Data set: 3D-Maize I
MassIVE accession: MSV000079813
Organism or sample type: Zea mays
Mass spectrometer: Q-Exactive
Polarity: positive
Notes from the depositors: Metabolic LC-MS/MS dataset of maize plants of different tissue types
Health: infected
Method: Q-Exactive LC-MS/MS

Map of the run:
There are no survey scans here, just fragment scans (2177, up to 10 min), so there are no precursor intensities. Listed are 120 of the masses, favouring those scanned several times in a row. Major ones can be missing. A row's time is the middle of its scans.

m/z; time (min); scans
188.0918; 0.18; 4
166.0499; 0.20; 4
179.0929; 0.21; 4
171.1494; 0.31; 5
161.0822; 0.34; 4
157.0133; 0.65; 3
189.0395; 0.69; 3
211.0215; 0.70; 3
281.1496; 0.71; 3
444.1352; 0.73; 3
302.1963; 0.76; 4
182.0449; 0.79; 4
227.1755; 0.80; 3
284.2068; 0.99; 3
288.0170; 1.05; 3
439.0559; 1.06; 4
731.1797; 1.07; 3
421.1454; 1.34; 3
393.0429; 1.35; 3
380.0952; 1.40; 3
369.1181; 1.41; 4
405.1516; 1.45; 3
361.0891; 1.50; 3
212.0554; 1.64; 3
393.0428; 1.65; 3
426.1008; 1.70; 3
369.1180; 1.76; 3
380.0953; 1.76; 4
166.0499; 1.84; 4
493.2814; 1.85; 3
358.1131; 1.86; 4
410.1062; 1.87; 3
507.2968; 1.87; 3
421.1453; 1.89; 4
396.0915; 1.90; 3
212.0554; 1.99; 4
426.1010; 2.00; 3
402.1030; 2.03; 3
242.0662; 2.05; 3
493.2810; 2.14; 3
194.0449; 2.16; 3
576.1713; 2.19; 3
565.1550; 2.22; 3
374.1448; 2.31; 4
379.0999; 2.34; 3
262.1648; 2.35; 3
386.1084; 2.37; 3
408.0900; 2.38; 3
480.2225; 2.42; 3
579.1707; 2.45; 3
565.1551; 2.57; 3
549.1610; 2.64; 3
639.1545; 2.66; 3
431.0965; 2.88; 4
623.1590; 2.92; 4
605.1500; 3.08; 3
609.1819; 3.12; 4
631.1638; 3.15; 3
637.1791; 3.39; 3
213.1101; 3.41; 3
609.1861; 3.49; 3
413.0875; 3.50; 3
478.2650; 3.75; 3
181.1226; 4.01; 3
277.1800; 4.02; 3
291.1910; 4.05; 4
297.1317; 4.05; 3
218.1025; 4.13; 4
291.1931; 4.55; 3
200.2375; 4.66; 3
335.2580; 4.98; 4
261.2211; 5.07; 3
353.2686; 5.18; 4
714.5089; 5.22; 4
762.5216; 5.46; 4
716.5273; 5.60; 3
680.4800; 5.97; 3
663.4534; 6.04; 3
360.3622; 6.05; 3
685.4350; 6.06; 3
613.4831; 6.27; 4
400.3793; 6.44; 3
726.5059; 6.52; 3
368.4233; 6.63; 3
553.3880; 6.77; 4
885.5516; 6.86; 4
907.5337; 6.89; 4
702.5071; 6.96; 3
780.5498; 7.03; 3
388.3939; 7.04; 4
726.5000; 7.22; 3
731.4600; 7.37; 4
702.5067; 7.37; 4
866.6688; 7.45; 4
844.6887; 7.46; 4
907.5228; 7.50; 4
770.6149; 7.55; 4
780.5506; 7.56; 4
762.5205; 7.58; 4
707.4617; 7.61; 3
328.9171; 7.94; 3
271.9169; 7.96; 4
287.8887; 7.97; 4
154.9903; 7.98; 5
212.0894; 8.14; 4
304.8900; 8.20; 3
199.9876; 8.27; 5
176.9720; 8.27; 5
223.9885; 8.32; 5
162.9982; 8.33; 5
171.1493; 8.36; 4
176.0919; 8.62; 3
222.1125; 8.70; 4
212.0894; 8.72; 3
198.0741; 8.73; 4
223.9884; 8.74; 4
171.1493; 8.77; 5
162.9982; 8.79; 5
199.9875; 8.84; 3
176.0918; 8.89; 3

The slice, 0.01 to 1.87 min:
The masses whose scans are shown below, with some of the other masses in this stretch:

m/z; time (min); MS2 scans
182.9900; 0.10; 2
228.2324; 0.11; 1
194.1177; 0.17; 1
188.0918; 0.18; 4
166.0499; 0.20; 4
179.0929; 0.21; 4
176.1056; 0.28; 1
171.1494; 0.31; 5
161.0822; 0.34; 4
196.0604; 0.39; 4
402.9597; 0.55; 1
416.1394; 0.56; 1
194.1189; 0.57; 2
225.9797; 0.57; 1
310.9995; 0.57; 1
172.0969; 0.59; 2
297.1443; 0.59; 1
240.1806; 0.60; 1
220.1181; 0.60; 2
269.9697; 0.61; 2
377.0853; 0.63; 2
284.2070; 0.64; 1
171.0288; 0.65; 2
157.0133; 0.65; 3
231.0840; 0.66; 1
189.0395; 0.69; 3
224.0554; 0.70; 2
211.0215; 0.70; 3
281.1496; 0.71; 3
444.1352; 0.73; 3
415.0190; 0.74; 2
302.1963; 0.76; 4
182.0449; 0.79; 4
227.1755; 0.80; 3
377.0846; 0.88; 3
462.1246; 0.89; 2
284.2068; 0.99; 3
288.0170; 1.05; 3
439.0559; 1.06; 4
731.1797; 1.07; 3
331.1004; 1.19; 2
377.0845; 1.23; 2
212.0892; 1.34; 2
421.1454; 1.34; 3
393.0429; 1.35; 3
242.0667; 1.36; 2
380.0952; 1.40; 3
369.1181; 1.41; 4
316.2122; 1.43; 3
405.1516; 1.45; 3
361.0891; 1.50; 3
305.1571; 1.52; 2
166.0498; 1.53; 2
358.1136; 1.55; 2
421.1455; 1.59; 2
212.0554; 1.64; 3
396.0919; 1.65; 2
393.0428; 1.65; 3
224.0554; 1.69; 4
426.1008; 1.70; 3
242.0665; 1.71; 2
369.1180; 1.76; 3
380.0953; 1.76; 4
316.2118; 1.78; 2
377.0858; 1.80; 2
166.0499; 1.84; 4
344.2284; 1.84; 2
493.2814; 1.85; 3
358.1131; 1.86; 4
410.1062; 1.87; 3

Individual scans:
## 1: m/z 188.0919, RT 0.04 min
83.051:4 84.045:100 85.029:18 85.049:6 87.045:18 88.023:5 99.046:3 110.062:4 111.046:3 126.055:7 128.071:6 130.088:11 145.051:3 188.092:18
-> Ion formula C8H14NO4+; adduct and structure open.
Peak assignments: 84.045 C4H6NO+; 85.029 C4H5O2+; 87.045 C4H7O2+; 126.055 C6H8NO2+ (loss of C2H6O2); 128.071 C6H10NO2+ (loss of C2H4O2); 188.092 C8H14NO4+ (precursor)

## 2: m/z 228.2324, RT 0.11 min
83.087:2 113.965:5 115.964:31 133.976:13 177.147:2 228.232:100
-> Tentative composition C14H30NO+. A better scan would help confirm this.

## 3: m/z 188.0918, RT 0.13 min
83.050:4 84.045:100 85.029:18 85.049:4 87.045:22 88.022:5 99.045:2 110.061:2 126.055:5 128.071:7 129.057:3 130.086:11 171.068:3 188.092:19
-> Ion formula C8H14NO4+; adduct and structure open.
Peak assignments: 83.050 C5H7O+; 84.045 C4H6NO+; 85.029 C4H5O2+; 87.045 C4H7O2+; 126.055 C6H8NO2+ (loss of C2H6O2); 128.071 C6H10NO2+ (loss of C2H4O2); 130.086 C6H12NO2+ (loss of C2H2O2); 188.092 C8H14NO4+ (precursor)

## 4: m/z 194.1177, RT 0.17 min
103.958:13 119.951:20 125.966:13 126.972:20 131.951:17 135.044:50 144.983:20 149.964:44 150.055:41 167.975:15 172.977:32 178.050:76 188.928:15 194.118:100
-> Ion formula C11H16NO2+; adduct and structure open. A better scan would help confirm this. Some main peaks are unassigned, so the spectrum may be mixed.

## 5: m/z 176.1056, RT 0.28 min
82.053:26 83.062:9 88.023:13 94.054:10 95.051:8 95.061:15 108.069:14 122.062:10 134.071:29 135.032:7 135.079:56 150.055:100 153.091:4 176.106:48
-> Fragments with one fitting formula: 134.071 C7H8N3+.

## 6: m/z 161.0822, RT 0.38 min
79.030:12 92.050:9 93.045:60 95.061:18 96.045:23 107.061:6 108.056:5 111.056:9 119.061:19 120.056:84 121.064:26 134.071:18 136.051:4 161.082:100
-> Ion formula C8H9N4+; adduct and structure open.
Peak assignments: 79.030 C4H3N2+ (loss of C4H6N2); 92.050 C6H6N+ (loss of C2H3N3); 93.045 C5H5N2+ (loss of C3H4N2); 95.061 C5H7N2+ (loss of C3H2N2); 107.061 C6H7N2+ (loss of C2H2N2); 108.056 C5H6N3+ (loss of C3H3N); 119.061 C7H7N2+ (loss of CH2N2); 120.056 C6H6N3+ (loss of C2H3N); 121.064 C6H7N3+•; 134.071 C7H8N3+ (loss of HCN); 161.082 C8H9N4+ (precursor)

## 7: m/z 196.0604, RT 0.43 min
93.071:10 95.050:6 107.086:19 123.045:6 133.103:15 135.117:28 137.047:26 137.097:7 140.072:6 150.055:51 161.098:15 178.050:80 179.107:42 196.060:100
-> C9H10NO4+; most likely C9H9NO4 as [M+H]+. No structure assigned.
Ranked candidates for C9H9NO4 [M+H]+: 2-Hydroxy-7-methoxy-2H-1,4-benzoxazin-3(4H)-one, COc1ccc2c(c1)OC(O)C(=O)N2 (0.37); not listed (0.63)
Peak assignments: 93.071 C7H9+; 123.045 C7H7O2+ (loss of C2H3NO2); 137.047 C7H7NO2+•; 140.072 C7H10NO2+ (loss of C2O2); 150.055 C8H8NO2+ (loss of CH2O2); 178.050 C9H8NO3+ (loss of H2O); 196.060 C9H10NO4+ (precursor)

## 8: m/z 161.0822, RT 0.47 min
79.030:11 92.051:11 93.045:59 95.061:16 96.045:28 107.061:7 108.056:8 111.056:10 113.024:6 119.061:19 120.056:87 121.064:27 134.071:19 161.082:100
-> Ion formula C8H9N4+; adduct and structure open.
Peak assignments: 93.045 C5H5N2+ (loss of C3H4N2); 95.061 C5H7N2+ (loss of C3H2N2); 107.061 C6H7N2+ (loss of C2H2N2); 108.056 C5H6N3+ (loss of C3H3N); 119.061 C7H7N2+ (loss of CH2N2); 120.056 C6H6N3+ (loss of C2H3N); 121.064 C6H7N3+•; 134.071 C7H8N3+ (loss of HCN); 161.082 C8H9N4+ (precursor)

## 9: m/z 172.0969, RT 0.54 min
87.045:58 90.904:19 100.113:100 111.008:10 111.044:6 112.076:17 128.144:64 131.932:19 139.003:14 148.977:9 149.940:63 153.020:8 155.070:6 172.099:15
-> Ion formula C8H14NO3+; adduct and structure open. A better scan would help confirm this.

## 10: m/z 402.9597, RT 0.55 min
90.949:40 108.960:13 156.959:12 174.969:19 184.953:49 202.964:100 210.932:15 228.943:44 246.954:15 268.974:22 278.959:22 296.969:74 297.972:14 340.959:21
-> Likely inorganic or metal-containing ion.

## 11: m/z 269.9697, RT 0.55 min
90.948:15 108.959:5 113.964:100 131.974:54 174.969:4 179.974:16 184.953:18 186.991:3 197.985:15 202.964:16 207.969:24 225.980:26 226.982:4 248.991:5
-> Likely inorganic or metal-containing ion.

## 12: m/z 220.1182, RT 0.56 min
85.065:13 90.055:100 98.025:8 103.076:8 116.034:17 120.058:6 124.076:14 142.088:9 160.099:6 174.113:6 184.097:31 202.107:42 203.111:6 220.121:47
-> pantothenic acid, C9H17NO5, [M+H]+, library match (level 2). SMILES CC(C)(CO)C(O)C(=O)NCCC(=O)O.
Peak assignments: 85.065 C5H9O+; 90.055 C3H8NO2+; 103.076 C5H11O2+; 116.034 C4H6NO3+; 124.076 C7H10NO+; 174.113 C8H16NO3+ (loss of CH2O2); 184.097 C9H14NO3+ (loss of 2 H2O); 202.107 C9H16NO4+ (loss of H2O)

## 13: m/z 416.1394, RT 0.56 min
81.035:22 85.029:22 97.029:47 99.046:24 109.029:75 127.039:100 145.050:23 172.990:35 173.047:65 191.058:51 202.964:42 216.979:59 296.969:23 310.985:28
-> Tentative composition C14H26NO13+. This ion alone may not settle the call.
Peak assignments: 85.029 C4H5O2+; 97.029 C5H5O2+; 109.029 C6H5O2+; 127.039 C6H7O3+; 145.050 C6H9O4+; 173.047 C10H7NO2+•; 191.058 C10H9NO3+•

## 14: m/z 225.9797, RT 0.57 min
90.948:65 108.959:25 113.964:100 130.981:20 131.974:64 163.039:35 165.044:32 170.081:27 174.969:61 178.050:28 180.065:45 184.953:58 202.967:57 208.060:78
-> Likely inorganic or metal-containing ion.

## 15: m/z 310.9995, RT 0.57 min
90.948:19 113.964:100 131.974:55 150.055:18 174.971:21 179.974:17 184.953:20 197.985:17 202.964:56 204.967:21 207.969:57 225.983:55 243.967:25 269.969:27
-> Likely inorganic or metal-containing ion.

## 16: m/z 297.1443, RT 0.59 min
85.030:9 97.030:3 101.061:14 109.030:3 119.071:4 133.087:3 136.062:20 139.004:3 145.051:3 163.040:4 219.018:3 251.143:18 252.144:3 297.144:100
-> Tentative composition C14H21N2O5+. A better scan would help confirm this.

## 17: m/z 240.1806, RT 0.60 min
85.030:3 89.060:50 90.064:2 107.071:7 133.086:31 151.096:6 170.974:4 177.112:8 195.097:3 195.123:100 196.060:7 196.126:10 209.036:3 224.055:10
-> Likely 3,6,9,12-Tetraoxatetradecan-1-ol, CCOCCOCCOCCOCCO (C10H22O5, [M+NH4]+). Class: Organooxygen compounds.
Ranked candidates for C10H22O5 [M+NH4]+: 3,6,9,12-Tetraoxatetradecan-1-ol, CCOCCOCCOCCOCCO (0.72); not listed (0.28)
Peak assignments: 89.060 C4H9O2+; 107.071 C4H11O3+; 151.096 C6H15O4+ (loss of C4H11NO); 177.112 C8H17O4+; 195.123 C8H19O5+ (loss of C2H7N)

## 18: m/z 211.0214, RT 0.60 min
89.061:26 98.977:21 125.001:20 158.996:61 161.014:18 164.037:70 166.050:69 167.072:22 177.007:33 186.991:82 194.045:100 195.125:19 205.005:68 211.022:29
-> Ion formula C7H8NaO6+; adduct and structure open. This ion alone may not settle the call. Some main peaks are unassigned, so the spectrum may be mixed.

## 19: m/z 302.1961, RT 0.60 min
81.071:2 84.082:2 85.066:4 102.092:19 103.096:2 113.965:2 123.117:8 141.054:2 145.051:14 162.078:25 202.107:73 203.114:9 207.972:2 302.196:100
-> C15H28NO5+; most likely C15H27NO5 as [M+H]+. No structure assigned. A better scan would help confirm this.
Ranked candidates for C15H27NO5 [M+H]+: CC1(C)CC(O)CC(C)(C)N1CCOC(=O)CCC(=O)O (0.42); not listed (0.58)
Peak assignments: 102.092 C5H12NO+; 123.117 C9H15+; 202.107 C9H16NO4+; 302.196 C15H28NO5+ (precursor)

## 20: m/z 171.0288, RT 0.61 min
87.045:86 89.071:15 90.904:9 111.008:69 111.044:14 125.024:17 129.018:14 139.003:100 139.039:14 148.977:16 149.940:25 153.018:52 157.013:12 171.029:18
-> Ion formula C7H7O5+; adduct and structure open.
Peak assignments: 87.045 C4H7O2+ (loss of C3O3); 111.008 C5H3O3+ (loss of C2H4O2); 125.024 C6H5O3+ (loss of CH2O2); 129.018 C5H5O4+ (loss of C2H2O); 153.018 C7H5O4+ (loss of H2O); 157.013 C6H5O5+ (loss of CH2); 171.029 C7H7O5+ (precursor)

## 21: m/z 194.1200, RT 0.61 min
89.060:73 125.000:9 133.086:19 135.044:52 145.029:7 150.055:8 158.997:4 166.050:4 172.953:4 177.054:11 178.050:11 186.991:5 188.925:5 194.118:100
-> C11H16NO2+; most likely C11H15NO2 as [M+H]+. No structure assigned.
Peak assignments: 135.044 C8H7O2+ (loss of C3H9N); 150.055 C8H8NO2+ (loss of C3H8); 194.118 C11H16NO2+ (precursor)

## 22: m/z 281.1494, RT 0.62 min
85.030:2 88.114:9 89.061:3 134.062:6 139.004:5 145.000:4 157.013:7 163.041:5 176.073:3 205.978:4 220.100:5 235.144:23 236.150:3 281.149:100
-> Tentative composition C14H21N2O4+. A better scan would help confirm this.

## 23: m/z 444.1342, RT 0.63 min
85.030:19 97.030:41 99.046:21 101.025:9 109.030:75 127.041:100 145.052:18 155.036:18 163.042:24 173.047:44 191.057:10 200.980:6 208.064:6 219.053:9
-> Tentative composition C15H26NO14+. A better scan would help confirm this.
Peak assignments: 173.047 C10H7NO2+•

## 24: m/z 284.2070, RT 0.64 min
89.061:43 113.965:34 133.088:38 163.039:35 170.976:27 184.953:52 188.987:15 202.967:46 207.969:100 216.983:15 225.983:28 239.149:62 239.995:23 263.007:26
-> C12H30NO6+; most likely C12H26O6 as [M+NH4]+. No structure assigned. Some main peaks are unassigned, so the spectrum may be mixed.

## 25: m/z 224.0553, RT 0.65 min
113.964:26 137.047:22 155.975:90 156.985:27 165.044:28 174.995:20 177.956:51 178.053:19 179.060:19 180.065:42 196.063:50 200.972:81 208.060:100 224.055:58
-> Tentative composition C10H10NO5+. A better scan would help confirm this. Some main peaks are unassigned, so the spectrum may be mixed.

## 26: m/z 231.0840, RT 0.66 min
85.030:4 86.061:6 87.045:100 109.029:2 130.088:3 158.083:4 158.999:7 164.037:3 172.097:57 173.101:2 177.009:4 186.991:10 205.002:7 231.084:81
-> Fragments with one fitting formula: 87.045 C4H7O2+, 86.061 C4H8NO+.

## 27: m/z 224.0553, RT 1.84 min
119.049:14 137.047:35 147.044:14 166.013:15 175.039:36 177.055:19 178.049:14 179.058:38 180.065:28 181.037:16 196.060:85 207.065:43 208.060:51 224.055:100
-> Ion formula C10H10NO5+; adduct and structure open. A better scan would help confirm this.
Ranked candidates: 6,7-dimethoxy-4H-1,4-benzoxazine-2,3-dione, COc1cc2[nH]c(=O)c(=O)oc2cc1OC as [M+H]+ (0.09); 2,4-Dihydroxy-6,7-dimethoxy-2H-1,4-benzoxazin-3(4H)-one, COc1cc2c(cc1OC)N(O)C(=O)C(O)O2 as [M+H-H2O]+ (0.04); 2,4-Dihydroxy-7,8-dimethoxy-2H-1,4-benzoxazin-3(4H)-one, COc1ccc2c(c1OC)OC(O)C(=O)N2O as [M+H-H2O]+ (0.04); not listed (0.83)
Peak assignments: 119.049 C8H7O+; 137.047 C7H7NO2+•; 147.044 C9H7O2+ (loss of CH3NO3); 166.013 C7H4NO4+ (loss of C3H6O); 179.058 C9H9NO3+•; 180.065 C9H10NO3+ (loss of CO2); 181.037 C8H7NO4+•; 196.060 C9H10NO4+ (loss of CO); 224.055 C10H10NO5+ (precursor)

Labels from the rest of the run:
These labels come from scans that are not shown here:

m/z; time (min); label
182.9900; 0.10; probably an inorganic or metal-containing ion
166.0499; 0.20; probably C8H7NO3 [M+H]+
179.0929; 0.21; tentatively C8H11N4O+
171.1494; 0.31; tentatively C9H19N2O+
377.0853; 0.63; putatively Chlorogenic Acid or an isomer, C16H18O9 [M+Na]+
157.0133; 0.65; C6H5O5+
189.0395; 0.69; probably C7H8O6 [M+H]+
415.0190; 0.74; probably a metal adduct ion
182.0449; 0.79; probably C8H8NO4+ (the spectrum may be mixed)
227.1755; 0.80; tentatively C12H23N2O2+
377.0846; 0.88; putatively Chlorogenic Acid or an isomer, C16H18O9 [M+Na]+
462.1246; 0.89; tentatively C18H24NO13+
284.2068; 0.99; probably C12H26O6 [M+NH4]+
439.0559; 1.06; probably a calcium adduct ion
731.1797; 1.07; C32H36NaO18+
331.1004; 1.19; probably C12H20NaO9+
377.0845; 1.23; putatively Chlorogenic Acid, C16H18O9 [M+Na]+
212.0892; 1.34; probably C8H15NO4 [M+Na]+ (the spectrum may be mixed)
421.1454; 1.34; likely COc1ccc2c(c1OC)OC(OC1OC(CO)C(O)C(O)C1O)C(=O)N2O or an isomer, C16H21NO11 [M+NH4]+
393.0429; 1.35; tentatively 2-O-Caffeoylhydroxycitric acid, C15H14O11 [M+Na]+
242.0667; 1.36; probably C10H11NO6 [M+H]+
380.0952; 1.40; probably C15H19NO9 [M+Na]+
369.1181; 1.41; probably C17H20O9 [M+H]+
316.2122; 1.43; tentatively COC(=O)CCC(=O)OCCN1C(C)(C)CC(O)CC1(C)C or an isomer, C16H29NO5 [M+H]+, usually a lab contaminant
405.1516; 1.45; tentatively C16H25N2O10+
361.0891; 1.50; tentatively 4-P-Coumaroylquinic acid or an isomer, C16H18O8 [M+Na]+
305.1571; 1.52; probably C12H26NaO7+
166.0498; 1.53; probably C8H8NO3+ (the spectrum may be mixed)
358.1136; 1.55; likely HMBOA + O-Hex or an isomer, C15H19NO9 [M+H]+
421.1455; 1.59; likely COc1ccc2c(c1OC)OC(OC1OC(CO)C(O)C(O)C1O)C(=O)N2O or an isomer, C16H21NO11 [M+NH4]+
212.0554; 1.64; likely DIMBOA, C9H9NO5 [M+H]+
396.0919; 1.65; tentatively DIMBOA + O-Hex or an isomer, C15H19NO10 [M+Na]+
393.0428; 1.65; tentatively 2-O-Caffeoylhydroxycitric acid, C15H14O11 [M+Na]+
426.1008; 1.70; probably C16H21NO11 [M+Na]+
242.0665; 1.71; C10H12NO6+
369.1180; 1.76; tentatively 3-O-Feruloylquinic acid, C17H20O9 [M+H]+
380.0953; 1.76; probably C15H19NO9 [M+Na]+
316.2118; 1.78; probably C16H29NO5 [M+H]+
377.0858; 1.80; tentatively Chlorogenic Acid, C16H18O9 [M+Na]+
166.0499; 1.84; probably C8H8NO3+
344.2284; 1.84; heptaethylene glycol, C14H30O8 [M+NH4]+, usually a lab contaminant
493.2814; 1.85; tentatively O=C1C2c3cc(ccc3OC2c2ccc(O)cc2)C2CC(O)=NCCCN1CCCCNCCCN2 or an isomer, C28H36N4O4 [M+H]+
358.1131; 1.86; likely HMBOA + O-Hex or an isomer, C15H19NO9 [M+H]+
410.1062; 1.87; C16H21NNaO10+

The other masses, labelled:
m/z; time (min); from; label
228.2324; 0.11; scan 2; tentatively C14H30NO+
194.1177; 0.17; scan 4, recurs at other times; probably C11H16NO2+ (the spectrum may be mixed) (perhaps background, or a peak's tail)
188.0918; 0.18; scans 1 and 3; C8H14NO4+
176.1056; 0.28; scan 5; no label
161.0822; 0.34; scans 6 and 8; C8H9N4+
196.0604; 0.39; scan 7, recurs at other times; probably C9H9NO4 [M+H]+ (perhaps background, or a peak's tail)
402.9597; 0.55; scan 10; probably an inorganic or metal-containing ion
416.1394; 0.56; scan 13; tentatively C14H26NO13+
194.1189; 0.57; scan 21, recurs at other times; probably C11H15NO2 [M+H]+ (perhaps background, or a peak's tail)
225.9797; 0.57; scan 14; probably an inorganic or metal-containing ion
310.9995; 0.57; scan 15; probably an inorganic or metal-containing ion
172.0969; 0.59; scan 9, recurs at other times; probably C8H14NO3+ (perhaps background, or a peak's tail)
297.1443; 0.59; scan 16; tentatively C14H21N2O5+
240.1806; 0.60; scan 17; likely 3,6,9,12-Tetraoxatetradecan-1-ol, C10H22O5 [M+NH4]+, usually a lab contaminant
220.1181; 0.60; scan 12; putatively pantothenic acid, C9H17NO5 [M+H]+
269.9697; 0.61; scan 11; probably an inorganic or metal-containing ion
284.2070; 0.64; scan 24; probably C12H26O6 [M+NH4]+ (the spectrum may be mixed)
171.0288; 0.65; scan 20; C7H7O5+
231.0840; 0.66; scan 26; no label
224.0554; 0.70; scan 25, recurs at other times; tentatively C10H10NO5+ (the spectrum may be mixed) (perhaps background, or a peak's tail)
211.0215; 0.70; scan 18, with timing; probably [M+Na]+ of the molecule that gives 189.0395 (C7H8O6)
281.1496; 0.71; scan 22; tentatively C14H21N2O4+
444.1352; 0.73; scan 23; tentatively C15H26NO14+
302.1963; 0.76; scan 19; probably C15H27NO5 [M+H]+
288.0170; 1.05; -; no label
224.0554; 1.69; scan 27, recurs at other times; probably C10H10NO5+ (perhaps background, or a peak's tail)

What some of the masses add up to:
- At 0.69 min, 2 masses probably come from one molecule, C7H8O6: 189.0395 [M+H]+ and 211.0215 [M+Na]+.